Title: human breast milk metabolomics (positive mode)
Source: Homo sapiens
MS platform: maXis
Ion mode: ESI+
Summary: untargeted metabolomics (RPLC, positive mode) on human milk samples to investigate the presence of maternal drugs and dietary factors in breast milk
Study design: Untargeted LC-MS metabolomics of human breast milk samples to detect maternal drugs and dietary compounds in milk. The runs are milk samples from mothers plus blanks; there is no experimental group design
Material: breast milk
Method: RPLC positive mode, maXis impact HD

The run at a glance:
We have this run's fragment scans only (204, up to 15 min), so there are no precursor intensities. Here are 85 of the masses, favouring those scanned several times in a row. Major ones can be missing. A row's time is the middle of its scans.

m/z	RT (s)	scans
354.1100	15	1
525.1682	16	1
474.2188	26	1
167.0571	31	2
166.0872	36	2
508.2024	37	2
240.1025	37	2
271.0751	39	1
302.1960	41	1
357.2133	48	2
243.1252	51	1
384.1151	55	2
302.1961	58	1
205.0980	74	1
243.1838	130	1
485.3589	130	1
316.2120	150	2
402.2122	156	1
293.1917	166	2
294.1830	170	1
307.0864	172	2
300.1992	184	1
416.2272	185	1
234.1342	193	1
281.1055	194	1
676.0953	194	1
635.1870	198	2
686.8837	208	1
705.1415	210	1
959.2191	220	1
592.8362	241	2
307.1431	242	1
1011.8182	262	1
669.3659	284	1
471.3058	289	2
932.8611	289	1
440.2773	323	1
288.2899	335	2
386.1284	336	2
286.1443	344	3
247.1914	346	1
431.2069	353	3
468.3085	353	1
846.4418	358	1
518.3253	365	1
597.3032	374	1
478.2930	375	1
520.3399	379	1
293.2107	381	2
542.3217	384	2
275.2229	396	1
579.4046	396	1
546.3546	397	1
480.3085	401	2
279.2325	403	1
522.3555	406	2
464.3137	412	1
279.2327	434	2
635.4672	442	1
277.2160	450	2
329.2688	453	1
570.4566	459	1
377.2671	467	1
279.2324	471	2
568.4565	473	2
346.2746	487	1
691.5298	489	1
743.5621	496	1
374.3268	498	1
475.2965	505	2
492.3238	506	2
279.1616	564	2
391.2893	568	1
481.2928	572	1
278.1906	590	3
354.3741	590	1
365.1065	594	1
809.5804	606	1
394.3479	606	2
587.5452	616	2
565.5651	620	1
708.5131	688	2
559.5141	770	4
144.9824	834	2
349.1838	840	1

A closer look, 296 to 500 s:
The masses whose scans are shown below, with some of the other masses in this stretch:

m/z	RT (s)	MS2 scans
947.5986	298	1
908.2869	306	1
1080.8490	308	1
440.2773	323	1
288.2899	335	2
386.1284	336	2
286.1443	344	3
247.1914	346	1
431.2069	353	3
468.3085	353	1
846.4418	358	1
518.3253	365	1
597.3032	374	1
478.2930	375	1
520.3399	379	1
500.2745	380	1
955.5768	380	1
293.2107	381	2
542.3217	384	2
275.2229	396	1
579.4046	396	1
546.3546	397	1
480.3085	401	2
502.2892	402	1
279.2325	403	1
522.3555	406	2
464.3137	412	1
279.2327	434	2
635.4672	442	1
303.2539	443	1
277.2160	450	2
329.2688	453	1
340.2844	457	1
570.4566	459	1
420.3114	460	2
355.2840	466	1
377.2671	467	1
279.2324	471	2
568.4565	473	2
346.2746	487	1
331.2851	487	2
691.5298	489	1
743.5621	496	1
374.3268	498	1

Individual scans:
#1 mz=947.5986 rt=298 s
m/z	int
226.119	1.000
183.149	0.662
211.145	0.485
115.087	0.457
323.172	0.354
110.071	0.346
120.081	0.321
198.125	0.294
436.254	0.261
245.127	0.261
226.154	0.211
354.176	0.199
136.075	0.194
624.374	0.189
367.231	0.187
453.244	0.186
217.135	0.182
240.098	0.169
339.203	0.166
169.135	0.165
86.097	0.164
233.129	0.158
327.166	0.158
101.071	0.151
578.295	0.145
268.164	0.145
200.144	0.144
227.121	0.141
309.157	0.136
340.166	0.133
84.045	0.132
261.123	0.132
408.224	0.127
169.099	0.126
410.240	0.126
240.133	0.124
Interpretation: Low-mass fragments fit 115.087 C5H11N2O+, 101.071 C4H9N2O+, 86.097 C5H12N+. Commonly read as 86.097 (leucine or isoleucine immonium), though other structures fit. No formula scored well. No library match.

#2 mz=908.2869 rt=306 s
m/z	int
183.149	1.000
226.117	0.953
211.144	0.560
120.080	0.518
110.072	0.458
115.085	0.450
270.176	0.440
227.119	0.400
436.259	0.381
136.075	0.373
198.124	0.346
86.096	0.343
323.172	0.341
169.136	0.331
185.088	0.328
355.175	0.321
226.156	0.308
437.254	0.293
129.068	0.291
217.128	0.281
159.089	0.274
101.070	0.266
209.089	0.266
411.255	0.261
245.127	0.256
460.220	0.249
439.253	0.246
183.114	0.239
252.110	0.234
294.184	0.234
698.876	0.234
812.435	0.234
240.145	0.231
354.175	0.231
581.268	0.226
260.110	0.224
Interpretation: Low-mass fragments fit 101.070 C4H9N2O+, 86.096 C5H12N+. Commonly read as 86.096 (leucine or isoleucine immonium), though other structures fit. No formula scored well. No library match.

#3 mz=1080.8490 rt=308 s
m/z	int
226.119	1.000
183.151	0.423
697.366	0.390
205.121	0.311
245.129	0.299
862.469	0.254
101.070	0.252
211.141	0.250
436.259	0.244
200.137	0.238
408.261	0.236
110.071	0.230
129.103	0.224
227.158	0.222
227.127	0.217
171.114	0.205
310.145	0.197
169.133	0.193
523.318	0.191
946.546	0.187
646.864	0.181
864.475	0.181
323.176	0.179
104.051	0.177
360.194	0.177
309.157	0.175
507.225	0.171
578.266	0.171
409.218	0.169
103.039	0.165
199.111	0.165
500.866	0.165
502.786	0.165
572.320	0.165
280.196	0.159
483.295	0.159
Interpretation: Low-mass fragments fit 104.051 C7H6N+, 103.039 C4H7O3+, 101.070 C4H9N2O+. No formula scored well. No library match.

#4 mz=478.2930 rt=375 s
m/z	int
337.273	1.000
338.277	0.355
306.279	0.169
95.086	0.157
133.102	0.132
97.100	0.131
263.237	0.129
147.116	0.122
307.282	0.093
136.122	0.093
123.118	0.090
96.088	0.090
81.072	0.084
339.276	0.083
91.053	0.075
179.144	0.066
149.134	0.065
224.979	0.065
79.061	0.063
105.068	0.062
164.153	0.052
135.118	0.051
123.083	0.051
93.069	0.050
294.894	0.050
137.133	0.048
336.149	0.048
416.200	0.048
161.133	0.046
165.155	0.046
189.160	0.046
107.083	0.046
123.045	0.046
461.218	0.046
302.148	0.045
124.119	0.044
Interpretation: LPE 18:2, C23H44NO7P, [M+H]+; lysophosphatidylethanolamine by its class-specific fragments.
Fragment ions:
- 337.273 C21H37O3+
- 306.279 C20H36NO+
- 263.237 C18H31O+
- 179.144 C12H19O+
- 161.133 C12H17+
- 149.134 C11H17+
- 147.116 C11H15+
- 137.133 C10H17+
- 135.118 C10H15+
- 133.102 C10H13+
- 123.118 C9H15+
- 123.045 C7H7O2+
- 95.086 C7H11+
- 93.069 C7H9+

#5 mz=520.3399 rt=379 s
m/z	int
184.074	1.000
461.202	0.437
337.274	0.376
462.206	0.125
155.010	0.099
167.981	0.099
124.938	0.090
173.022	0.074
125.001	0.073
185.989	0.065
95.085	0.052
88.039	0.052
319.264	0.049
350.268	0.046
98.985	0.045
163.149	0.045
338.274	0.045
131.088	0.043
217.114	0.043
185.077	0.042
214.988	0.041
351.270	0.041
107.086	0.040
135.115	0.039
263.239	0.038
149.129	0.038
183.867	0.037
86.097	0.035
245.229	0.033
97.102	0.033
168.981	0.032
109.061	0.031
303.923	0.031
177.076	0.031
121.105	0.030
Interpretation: A weak lead: LPC 18:2, C26H50NO7P, [M+H]+. Confidence 0.59.
Fragment ions:
- 350.268 C21H36NO3+
- 337.274 C21H37O3+
- 319.264 C21H35O2+
- 173.022 C3H10O6P+
- 163.149 C12H19+
- 155.010 C3H8O5P+
- 125.001 C2H6O4P+
- 107.086 C8H11+
- 98.985 H4O4P+
- 95.085 C7H11+
- 88.039 C3H6NO2+

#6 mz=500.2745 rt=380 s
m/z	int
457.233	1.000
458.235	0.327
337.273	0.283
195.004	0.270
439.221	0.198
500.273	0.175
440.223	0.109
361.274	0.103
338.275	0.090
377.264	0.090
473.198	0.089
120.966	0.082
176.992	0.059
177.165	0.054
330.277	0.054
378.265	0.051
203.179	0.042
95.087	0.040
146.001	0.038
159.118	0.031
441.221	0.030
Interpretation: Appears at about the same time as scan 4, and together they fit one molecule, C23H44NO7P, as [M+H]+ there and [M+Na]+ here. The ion is then C23H44NNaO7P+.
Fragment ions:
- 500.273 precursor
- 457.233 C21H39NaO7P+
- 440.223 C20H36NNaO6P+
- 439.221 C21H37NaO6P+
- 377.264 C21H38NaO4+
- 361.274 C21H38NaO3+
- 177.165 C13H21+
- 176.992 C3H7NaO5P+

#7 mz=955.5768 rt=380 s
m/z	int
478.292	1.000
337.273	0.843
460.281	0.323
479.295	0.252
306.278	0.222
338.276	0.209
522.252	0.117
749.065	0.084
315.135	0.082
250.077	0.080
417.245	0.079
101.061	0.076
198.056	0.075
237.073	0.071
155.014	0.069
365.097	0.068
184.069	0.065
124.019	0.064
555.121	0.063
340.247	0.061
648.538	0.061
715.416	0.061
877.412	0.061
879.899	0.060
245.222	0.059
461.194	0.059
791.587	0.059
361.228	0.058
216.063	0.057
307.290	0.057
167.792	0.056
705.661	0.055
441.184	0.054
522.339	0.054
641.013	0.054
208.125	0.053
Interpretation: Best ion formula, uncertain: C46H89N2O14P2+. Confidence 0.82. Class: Glycerophospholipids.
Fragment ions:
- 340.247 C19H34NO4+
- 306.278 C20H36NO+
- 245.222 C13H29N2O2+
- 216.063 C5H15NO6P+
- 198.056 C12H8NO2+
- 101.061 C5H9O2+

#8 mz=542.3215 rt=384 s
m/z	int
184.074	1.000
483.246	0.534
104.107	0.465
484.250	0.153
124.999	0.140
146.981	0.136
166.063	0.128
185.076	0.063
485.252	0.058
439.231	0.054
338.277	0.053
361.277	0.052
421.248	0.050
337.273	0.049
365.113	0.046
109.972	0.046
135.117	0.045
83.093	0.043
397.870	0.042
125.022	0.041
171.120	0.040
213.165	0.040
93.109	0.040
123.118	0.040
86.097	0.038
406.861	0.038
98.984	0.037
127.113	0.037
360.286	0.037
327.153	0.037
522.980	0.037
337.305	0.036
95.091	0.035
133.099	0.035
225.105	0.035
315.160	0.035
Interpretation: Comes out with scan 5, and together they fit one molecule, C26H50NO7P, as [M+H]+ there and [M+Na]+ here. The ion is then C26H50NNaO7P+.
Fragment ions:
- 483.246 C23H41NaO7P+
- 361.277 C23H37O3+
- 213.165 C16H21+
- 146.981 C2H5NaO4P+
- 135.117 C10H15+
- 125.022 C4H6NaO3+
- 104.107 C5H14NO+

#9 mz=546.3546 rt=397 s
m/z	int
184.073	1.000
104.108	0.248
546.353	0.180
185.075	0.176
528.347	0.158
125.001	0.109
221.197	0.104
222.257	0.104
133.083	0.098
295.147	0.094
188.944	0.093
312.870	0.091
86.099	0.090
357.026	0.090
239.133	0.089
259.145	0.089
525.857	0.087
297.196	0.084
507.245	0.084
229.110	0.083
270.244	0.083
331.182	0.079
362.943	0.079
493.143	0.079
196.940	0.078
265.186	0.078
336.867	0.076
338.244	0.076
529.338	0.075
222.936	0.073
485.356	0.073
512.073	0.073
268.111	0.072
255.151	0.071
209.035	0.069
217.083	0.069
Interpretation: LPC 20:3, C28H52NO7P, [M+H]+; lysophosphatidylcholine by its class-specific fragments. Double-bond position and branching are not determined.
Fragment ions:
- 546.353 precursor
- 528.347 C28H51NO6P+
- 338.244 C16H37NO4P+
- 270.244 C16H32NO2+
- 259.145 C13H24O3P+
- 217.083 C6H18O6P+
- 209.035 C10H10O3P+
- 184.073 C5H15NO4P+
- 125.001 C2H6O4P+
- 104.108 C5H14NO+

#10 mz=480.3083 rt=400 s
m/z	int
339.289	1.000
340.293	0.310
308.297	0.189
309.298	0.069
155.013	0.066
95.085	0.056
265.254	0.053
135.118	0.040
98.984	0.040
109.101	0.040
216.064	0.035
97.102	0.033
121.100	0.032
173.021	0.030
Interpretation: Fragments are those of a lysophosphatidylethanolamine. Mass fits LPE 18:1, C23H46NO7P, as [M+H]+.
Fragment ions:
- 339.289 C21H39O3+
- 308.297 C20H38NO+
- 265.254 C18H33O+
- 135.118 C10H15+
- 98.984 H4O4P+
- 95.085 C7H11+

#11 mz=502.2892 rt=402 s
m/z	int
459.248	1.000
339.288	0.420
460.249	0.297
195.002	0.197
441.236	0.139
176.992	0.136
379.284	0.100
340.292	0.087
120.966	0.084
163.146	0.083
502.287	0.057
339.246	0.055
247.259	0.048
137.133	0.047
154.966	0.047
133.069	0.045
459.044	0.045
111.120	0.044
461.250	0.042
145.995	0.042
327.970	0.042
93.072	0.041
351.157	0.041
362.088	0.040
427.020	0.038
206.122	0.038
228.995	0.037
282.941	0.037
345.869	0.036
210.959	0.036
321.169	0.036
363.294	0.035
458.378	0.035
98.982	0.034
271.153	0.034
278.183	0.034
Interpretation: Elutes with scan 10, and the two masses fit one molecule, C23H46NO7P, as [M+H]+ there and [M+Na]+ here. Tentative: LPE 18:1 (C23H46NO7P, [M+Na]+). The chain is known only by its carbons and double bonds. Belongs to lysophosphatidylethanolamine.
Fragment ions:
- 502.287 precursor
- 459.248 C21H41NaO7P+
- 441.236 C21H39NaO6P+
- 379.284 C21H40NaO4+
- 176.992 C3H7NaO5P+

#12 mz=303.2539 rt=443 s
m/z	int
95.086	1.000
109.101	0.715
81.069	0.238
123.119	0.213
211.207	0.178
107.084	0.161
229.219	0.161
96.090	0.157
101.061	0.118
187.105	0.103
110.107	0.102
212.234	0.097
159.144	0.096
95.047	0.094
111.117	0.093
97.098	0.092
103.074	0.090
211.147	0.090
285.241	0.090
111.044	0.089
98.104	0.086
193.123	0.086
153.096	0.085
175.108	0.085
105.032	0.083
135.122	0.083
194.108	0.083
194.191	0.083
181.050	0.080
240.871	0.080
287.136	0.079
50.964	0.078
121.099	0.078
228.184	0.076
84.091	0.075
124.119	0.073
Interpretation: Ion formula C17H35O4+; adduct and structure open. Confidence 0.97.
Fragment ions:
- 285.241 C17H33O3+
- 229.219 C14H29O2+
- 211.207 C14H27O+
- 111.117 C8H15+
- 111.044 C6H7O2+
- 109.101 C8H13+
- 101.061 C5H9O2+
- 95.086 C7H11+
- 81.069 C6H9+

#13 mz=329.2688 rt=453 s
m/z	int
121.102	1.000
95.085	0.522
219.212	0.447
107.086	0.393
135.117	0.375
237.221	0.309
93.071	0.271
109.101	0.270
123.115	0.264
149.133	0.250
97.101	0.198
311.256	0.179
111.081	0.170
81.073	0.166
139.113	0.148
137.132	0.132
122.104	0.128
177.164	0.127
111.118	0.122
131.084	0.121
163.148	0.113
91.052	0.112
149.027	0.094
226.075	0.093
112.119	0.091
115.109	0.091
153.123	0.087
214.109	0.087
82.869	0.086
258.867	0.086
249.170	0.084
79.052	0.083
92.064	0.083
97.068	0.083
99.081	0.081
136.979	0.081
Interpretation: Likely formula C19H36O4 ([M+H]+, ion C19H37O4+). Confidence 0.95. Class: Glycerolipids.
Fragment ions:
- 311.256 C19H35O3+
- 237.221 C16H29O+
- 219.212 C16H27+
- 177.164 C13H21+
- 163.148 C12H19+
- 149.133 C11H17+
- 139.113 C9H15O+
- 137.132 C10H17+
- 135.117 C10H15+
- 121.102 C9H13+
- 111.118 C8H15+
- 111.081 C7H11O+
- 109.101 C8H13+
- 107.086 C8H11+
- 99.081 C6H11O+
- 97.101 C7H13+
- 95.085 C7H11+
- 93.071 C7H9+

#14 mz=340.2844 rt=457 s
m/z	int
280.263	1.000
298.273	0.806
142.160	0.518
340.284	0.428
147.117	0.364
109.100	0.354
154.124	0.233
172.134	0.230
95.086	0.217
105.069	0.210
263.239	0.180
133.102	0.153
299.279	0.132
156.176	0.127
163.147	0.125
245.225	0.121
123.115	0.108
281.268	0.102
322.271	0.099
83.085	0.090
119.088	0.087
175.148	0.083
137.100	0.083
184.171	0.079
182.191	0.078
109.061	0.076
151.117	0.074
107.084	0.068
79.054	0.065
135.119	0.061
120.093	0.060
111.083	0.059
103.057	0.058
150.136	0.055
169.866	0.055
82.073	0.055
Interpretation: Ion formula C20H38NO3+; adduct and structure open. Confidence 0.99.
Fragment ions:
- 340.284 precursor
- 298.273 C18H36NO2+
- 280.263 C18H34NO+
- 263.239 C18H31O+
- 245.225 C18H29+
- 184.171 C11H22NO+
- 182.191 C12H24N+
- 175.148 C13H19+
- 172.134 C9H18NO2+
- 163.147 C12H19+
- 156.176 C10H22N+
- 154.124 C9H16NO+
- 147.117 C11H15+
- 142.160 C9H20N+
- 133.102 C10H13+
- 109.100 C8H13+
- 107.084 C8H11+
- 105.069 C8H9+
- 95.086 C7H11+
- 83.085 C6H11+
- 79.054 C6H7+

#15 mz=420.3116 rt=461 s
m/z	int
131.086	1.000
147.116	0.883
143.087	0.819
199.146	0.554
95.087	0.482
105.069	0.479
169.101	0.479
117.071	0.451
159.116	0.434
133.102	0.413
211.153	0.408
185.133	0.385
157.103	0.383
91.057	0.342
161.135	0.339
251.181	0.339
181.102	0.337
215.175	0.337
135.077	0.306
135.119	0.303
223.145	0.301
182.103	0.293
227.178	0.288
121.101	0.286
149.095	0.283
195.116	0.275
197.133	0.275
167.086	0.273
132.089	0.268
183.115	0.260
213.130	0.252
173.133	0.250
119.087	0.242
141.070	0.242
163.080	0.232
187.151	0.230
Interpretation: Best ion formula, uncertain: C25H42NO4+. Confidence 0.69.
Fragment ions:
- 227.178 C17H23+
- 213.130 C15H17O+
- 197.133 C15H17+
- 195.116 C15H15+
- 185.133 C14H17+
- 181.102 C14H13+
- 173.133 C13H17+
- 169.101 C13H13+
- 167.086 C13H11+
- 159.116 C12H15+
- 157.103 C12H13+
- 149.095 C10H13O+
- 147.116 C11H15+
- 143.087 C11H11+
- 141.070 C11H9+
- 133.102 C10H13+
- 131.086 C10H11+
- 121.101 C9H13+
- 119.087 C9H11+
- 117.071 C9H9+
- 105.069 C8H9+
- 95.087 C7H11+

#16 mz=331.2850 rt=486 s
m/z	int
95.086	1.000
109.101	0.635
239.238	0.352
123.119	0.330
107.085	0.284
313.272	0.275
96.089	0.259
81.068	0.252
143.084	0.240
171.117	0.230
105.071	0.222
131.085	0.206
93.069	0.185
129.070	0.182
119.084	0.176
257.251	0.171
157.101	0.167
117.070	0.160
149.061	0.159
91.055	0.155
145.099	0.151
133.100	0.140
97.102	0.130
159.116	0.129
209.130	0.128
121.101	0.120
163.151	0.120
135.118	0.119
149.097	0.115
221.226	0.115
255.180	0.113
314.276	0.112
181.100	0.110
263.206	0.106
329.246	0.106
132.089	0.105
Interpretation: Likely formula C19H38O4 ([M+H]+, ion C19H39O4+). Confidence 1.00.
Fragment ions:
- 313.272 C19H37O3+
- 239.238 C16H31O+
- 221.226 C16H29+
- 159.116 C12H15+
- 149.097 C10H13O+
- 135.118 C10H15+
- 133.100 C10H13+
- 131.085 C10H11+
- 121.101 C9H13+
- 119.084 C9H11+
- 117.070 C9H9+
- 109.101 C8H13+
- 107.085 C8H11+
- 105.071 C8H9+
- 97.102 C7H13+
- 95.086 C7H11+
- 93.069 C7H9+
- 91.055 C7H7+

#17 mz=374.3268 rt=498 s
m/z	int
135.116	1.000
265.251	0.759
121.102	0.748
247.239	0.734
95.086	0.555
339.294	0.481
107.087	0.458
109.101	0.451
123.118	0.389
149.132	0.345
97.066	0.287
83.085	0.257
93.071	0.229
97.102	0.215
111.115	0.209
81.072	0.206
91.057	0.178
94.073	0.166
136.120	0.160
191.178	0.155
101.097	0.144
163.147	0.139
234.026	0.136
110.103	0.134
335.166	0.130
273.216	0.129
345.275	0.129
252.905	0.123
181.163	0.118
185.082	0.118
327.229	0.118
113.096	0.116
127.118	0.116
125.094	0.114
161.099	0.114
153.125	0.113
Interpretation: Tentative: MG 18:1 (C21H40O4, [M+NH4]+). Double-bond position and branching are not determined.
Fragment ions:
- 265.251 C18H33O+
- 191.178 C14H23+
- 163.147 C12H19+
- 149.132 C11H17+
- 135.116 C10H15+
- 123.118 C9H15+
- 121.102 C9H13+
- 113.096 C7H13O+
- 109.101 C8H13+
- 107.087 C8H11+
- 97.102 C7H13+
- 97.066 C6H9O+
- 95.086 C7H11+
- 93.071 C7H9+
- 83.085 C6H11+

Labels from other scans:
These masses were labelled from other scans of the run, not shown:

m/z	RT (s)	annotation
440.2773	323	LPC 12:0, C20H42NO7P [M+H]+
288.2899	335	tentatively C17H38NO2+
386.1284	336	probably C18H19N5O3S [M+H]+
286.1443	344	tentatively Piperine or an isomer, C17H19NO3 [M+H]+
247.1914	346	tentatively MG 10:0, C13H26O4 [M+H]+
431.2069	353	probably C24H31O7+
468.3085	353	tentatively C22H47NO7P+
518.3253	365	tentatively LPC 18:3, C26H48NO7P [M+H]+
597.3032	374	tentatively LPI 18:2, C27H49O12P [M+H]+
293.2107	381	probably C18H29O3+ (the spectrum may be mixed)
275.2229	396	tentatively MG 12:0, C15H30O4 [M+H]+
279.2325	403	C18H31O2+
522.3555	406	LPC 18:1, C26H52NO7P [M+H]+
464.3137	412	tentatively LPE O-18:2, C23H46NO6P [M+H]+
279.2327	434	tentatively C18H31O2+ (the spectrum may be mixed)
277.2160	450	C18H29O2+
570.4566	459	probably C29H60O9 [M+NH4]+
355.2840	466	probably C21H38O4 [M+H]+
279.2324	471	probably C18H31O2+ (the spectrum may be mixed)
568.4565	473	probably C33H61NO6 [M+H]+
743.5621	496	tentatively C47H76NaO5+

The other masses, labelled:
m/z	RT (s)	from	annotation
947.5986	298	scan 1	no label
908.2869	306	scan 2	no label
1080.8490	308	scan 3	no label
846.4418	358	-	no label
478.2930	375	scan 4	LPE 18:2, C23H44NO7P [M+H]+
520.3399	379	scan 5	tentatively LPC 18:2, C26H50NO7P [M+H]+
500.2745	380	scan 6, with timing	probably [M+Na]+ of the molecule that gives 478.2930 (LPE 18:2)
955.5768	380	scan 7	tentatively C46H89N2O14P2+
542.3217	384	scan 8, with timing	probably [M+Na]+ of the molecule that gives 520.3399 (tentatively LPC 18:2)
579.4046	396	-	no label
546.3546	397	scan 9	LPC 20:3, C28H52NO7P [M+H]+
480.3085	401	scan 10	LPE 18:1, C23H46NO7P [M+H]+
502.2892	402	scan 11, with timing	probably [M+Na]+ of the molecule that gives 480.3085 (LPE 18:1)
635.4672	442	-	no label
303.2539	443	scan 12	C17H35O4+
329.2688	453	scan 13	probably C19H36O4 [M+H]+
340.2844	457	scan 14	C20H38NO3+
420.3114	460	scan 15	tentatively C25H42NO4+
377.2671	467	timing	probably [M+Na]+ of the molecule that gives 355.2840 (C21H38O4)
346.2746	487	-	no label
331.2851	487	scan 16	probably C19H38O4 [M+H]+
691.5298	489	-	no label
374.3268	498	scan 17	tentatively MG 18:1 or an isomer, C21H40O4 [M+NH4]+

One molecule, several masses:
- At 375 s, 2 masses probably come from one molecule, LPE 18:2 (C23H44NO7P): 478.2930 [M+H]+ and 500.2745 [M+Na]+.
- At 379 s, 2 masses probably come from one molecule, tentatively LPC 18:2 (C26H50NO7P): 520.3399 [M+H]+ and 542.3217 [M+Na]+.
- At 401 s, 2 masses probably come from one molecule, LPE 18:1 (C23H46NO7P): 480.3085 [M+H]+ and 502.2892 [M+Na]+.
- At 466 s, 2 masses probably come from one molecule, C21H38O4: 355.2840 [M+H]+ and 377.2671 [M+Na]+.